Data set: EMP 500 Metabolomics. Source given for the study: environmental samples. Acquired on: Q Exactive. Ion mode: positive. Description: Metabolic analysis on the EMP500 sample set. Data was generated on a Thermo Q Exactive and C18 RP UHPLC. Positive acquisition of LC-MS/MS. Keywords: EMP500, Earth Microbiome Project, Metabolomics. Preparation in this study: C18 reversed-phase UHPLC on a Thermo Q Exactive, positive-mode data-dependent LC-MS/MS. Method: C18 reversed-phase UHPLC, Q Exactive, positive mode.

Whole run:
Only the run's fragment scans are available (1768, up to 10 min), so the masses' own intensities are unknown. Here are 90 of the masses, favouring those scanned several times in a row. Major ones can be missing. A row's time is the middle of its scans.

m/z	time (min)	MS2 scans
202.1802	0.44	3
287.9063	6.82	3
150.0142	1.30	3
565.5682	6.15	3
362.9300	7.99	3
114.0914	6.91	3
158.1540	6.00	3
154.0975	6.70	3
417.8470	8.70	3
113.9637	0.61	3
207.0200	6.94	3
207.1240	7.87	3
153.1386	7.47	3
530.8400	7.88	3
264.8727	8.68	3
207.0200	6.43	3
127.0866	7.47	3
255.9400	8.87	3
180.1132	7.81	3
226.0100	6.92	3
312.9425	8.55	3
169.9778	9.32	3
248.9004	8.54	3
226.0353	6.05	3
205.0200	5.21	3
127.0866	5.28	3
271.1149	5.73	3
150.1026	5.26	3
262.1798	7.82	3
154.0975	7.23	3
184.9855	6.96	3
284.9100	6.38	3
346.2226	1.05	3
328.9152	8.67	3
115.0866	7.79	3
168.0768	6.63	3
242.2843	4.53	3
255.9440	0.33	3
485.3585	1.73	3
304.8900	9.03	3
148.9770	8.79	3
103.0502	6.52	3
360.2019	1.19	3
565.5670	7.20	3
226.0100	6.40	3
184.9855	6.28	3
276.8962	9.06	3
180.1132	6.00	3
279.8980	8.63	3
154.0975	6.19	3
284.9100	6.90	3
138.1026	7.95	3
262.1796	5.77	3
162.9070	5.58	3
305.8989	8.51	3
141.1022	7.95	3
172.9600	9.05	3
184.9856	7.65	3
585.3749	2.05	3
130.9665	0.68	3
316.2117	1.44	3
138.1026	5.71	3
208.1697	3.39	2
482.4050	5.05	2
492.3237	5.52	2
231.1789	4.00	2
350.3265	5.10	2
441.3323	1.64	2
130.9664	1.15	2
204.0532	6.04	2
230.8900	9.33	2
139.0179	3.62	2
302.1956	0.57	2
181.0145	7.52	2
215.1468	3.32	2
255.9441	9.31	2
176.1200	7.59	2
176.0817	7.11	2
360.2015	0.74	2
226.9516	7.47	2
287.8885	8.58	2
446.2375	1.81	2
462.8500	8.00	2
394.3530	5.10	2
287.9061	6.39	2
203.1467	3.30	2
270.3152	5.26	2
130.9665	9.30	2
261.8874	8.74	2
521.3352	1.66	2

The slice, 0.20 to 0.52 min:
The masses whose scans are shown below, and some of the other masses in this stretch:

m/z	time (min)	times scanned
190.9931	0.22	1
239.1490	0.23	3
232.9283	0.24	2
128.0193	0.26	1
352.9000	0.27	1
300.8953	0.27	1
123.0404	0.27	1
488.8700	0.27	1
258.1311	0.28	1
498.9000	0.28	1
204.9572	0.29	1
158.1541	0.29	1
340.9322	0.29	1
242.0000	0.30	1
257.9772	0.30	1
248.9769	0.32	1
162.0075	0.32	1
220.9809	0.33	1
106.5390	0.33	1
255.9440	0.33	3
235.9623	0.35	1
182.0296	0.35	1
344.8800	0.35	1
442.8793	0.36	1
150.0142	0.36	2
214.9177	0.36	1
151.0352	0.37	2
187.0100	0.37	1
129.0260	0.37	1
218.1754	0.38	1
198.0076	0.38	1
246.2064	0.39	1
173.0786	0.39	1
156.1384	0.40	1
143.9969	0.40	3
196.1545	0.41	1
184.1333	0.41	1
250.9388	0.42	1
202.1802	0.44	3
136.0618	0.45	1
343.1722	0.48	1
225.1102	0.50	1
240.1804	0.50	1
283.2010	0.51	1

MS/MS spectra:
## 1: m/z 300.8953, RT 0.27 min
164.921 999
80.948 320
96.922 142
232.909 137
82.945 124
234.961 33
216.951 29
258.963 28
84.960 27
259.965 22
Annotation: Likely inorganic or metal-containing ion. (p = 0.80)

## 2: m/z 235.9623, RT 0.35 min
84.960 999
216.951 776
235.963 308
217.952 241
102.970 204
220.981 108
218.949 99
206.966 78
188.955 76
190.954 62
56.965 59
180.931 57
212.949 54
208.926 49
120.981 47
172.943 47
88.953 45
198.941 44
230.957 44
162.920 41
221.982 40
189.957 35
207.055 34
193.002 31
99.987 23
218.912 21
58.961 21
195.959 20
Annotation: Likely inorganic or metal-containing ion. (p = 0.80)

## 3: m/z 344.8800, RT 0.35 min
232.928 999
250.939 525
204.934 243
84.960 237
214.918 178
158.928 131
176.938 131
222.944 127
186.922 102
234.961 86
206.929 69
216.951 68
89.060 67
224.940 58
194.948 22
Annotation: Likely inorganic or metal-containing ion. (p = 0.80)

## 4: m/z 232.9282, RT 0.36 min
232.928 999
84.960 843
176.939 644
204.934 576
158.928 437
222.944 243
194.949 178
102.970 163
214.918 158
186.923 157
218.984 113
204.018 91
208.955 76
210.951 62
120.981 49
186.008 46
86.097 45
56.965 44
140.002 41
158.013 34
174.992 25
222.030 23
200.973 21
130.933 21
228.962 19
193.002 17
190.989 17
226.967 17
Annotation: Likely inorganic or metal-containing ion. (p = 0.80)

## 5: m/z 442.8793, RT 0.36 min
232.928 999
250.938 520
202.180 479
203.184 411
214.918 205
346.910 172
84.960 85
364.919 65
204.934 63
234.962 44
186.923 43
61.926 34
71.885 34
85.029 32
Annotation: Likely inorganic or metal-containing ion. (p = 0.80)

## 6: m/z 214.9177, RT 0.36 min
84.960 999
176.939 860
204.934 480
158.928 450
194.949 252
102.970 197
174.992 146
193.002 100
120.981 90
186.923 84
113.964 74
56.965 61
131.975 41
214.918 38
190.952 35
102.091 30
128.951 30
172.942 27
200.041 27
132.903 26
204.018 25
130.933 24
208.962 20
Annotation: Likely inorganic or metal-containing ion. (p = 0.80)

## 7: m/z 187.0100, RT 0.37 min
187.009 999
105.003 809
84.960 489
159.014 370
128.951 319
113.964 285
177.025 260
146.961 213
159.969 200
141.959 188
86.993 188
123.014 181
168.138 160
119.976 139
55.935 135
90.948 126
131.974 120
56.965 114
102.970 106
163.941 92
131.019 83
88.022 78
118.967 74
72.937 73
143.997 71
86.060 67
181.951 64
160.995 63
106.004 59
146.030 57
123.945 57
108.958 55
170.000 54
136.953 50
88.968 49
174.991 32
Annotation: Mass differences fit CO to 159.014.

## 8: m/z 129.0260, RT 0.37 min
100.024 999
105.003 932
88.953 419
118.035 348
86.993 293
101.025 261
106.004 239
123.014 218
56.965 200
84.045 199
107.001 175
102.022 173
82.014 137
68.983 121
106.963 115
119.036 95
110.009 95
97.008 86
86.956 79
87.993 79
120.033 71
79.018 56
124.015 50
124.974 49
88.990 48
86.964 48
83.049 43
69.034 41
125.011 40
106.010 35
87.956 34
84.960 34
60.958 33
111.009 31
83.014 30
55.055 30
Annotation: Low-mass fragments fit 84.045 C4H6NO+.

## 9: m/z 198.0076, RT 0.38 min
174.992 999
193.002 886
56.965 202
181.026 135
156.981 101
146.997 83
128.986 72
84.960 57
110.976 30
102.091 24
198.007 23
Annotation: Likely calcium adduct ion: CaC6H8NO4+. (p = 0.94)

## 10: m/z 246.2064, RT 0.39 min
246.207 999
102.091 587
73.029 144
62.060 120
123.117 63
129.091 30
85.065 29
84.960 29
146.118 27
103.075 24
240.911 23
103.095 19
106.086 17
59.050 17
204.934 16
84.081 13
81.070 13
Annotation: [M+H]+ of C13H27NO3, probably CC1(C)CC(OCCO)CC(C)(C)N1CCO. (p = 0.72).
Assigned peaks: 62.060 C2H8NO+; 73.029 C3H5O2+; 85.065 C5H9O+; 102.091 C5H12NO+; 103.075 C5H11O2+; 123.117 C9H15+; 129.091 C7H13O2+; 146.118 C7H16NO2+; 246.207 C13H28NO3+ (precursor)
Candidates for C13H27NO3 [M+H]+, with the chance of each: CC1(C)CC(OCCO)CC(C)(C)N1CCO, p=72%; 1,3-bis(2-hydroxyethyl)-2,2,6,6-tetramethylpiperidin-4-ol, CC1(C)CC(O)C(CCO)C(C)(C)N1CCO, p=3%; none of these, p=25%

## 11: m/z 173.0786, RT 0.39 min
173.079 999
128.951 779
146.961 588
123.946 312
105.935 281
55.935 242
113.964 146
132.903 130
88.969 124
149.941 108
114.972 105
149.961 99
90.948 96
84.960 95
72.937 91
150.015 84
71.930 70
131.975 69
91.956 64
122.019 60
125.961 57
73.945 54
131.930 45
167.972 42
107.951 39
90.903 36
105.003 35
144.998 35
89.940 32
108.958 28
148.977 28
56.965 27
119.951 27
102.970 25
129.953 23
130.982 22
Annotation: Composition C6H14NaO4+; not identified further. Another ion of the same compound would help confirm this. Much of the strong signal is not assigned to this ion.

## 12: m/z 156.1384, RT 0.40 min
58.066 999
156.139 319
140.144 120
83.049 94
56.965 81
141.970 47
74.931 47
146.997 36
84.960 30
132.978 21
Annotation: Tentatively Triacetonamine, CC1(C)CC(=O)CC(C)(C)N1 (C9H17NO, [M+H]+). (p = 0.65).
Assigned peaks: 58.066 C3H8N+ loss of C6H10O; 83.049 C5H7O+ loss of C4H11N; 156.139 C9H18NO+ (precursor)
Candidates for C9H17NO [M+H]+, with the chance of each: Triacetonamine, CC1(C)CC(=O)CC(C)(C)N1, p=65%; 2,2,6,6-tetramethylpiperidin-3-one, CC1(C)CCC(=O)C(C)(C)N1, p=3%; none of these, p=32%

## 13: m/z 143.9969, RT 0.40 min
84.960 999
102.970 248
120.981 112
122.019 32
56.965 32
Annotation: Likely inorganic or metal-containing ion. (p = 0.80)

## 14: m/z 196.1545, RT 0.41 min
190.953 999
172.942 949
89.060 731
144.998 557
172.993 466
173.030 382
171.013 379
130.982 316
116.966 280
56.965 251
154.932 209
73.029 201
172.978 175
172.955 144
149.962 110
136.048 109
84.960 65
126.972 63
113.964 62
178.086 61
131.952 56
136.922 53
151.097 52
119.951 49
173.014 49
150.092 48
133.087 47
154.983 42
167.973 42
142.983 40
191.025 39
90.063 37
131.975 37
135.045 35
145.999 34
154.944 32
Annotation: Best ion formula, uncertain: C8H22NO4+. Much of the strong signal is not assigned to this ion.

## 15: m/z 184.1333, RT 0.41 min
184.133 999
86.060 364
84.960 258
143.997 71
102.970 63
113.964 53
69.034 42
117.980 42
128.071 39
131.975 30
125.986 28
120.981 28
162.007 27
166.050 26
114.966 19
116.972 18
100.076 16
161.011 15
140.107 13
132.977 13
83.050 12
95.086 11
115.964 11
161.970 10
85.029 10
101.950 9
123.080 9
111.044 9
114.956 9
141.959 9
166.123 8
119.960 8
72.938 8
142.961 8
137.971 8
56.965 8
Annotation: Best ion formula, uncertain: C10H18NO2+.

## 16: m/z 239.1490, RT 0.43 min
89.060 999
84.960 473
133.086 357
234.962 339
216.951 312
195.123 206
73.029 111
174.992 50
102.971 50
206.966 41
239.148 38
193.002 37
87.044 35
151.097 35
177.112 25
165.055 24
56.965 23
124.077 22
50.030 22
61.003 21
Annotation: Likely pentaethylene glycol, OCCOCCOCCOCCOCCO or a close isomer (C10H22O6, [M+H]+). (p = 0.82).
Assigned peaks: 73.029 C3H5O2+; 89.060 C4H9O2+; 133.086 C6H13O3+; 195.123 C8H19O5+ loss of C2H4O; 239.148 C10H23O6+ (precursor)
Candidates for C10H22O6 [M+H]+, with the chance of each: pentaethylene glycol, OCCOCCOCCOCCOCCO, p=43%; none of these, p=57%

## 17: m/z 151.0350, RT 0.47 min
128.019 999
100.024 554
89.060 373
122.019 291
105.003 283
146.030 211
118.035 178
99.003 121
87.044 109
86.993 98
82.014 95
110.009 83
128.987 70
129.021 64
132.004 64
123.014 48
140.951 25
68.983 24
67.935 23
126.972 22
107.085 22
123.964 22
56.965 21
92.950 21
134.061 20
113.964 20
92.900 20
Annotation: Likely magnesium adduct ion: MgC5H7N2O2+. This scan alone may not settle the call. (p = 0.77)

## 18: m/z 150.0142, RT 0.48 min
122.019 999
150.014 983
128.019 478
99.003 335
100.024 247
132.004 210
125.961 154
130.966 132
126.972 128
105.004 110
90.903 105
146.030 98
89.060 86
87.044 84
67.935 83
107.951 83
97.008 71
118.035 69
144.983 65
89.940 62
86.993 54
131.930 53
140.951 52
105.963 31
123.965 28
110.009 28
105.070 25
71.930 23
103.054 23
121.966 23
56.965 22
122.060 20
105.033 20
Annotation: Mass differences fit H2O to 132.004, CO to 122.019.

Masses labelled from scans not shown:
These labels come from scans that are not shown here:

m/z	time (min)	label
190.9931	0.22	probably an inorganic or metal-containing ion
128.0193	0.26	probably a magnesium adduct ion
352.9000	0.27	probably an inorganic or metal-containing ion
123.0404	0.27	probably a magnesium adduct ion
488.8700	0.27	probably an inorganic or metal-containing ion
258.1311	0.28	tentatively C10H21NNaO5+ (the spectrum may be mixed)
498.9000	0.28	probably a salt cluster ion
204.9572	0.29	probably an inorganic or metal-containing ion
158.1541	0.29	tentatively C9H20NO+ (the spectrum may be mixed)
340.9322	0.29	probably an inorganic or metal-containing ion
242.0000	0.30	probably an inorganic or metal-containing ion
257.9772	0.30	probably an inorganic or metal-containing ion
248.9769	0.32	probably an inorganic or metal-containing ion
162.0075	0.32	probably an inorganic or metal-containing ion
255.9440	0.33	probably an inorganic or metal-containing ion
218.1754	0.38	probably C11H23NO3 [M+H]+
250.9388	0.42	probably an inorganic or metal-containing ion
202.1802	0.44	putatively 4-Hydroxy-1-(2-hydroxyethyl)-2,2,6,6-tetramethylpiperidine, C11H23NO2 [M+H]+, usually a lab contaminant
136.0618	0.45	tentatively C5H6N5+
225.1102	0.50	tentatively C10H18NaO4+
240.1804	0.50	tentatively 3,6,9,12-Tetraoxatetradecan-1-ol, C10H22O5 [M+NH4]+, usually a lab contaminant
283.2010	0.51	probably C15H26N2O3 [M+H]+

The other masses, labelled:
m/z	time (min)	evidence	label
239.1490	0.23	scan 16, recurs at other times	likely pentaethylene glycol or an isomer, C10H22O6 [M+H]+, usually a lab contaminant (perhaps background, or a peak's tail)
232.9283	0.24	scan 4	probably an inorganic or metal-containing ion
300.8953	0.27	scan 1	probably an inorganic or metal-containing ion
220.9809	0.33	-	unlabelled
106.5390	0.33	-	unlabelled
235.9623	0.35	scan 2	probably an inorganic or metal-containing ion
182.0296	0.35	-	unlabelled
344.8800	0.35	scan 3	probably an inorganic or metal-containing ion
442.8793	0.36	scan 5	probably an inorganic or metal-containing ion
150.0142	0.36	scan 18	unlabelled
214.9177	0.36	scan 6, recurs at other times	probably an inorganic or metal-containing ion (perhaps background, or a peak's tail)
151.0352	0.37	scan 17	probably a magnesium adduct ion
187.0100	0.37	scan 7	unlabelled
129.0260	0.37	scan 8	unlabelled
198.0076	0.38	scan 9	probably a calcium adduct ion
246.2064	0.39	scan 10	likely CC1(C)CC(OCCO)CC(C)(C)N1CCO, C13H27NO3 [M+H]+, usually a lab contaminant
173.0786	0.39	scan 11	probably C6H14NaO4+ (the spectrum may be mixed)
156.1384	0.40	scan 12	tentatively Triacetonamine, C9H17NO [M+H]+, usually a lab contaminant
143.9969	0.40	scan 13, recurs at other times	probably an inorganic or metal-containing ion (perhaps background, or a peak's tail)
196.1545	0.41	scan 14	tentatively C8H22NO4+ (the spectrum may be mixed)
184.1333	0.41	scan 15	tentatively C10H18NO2+
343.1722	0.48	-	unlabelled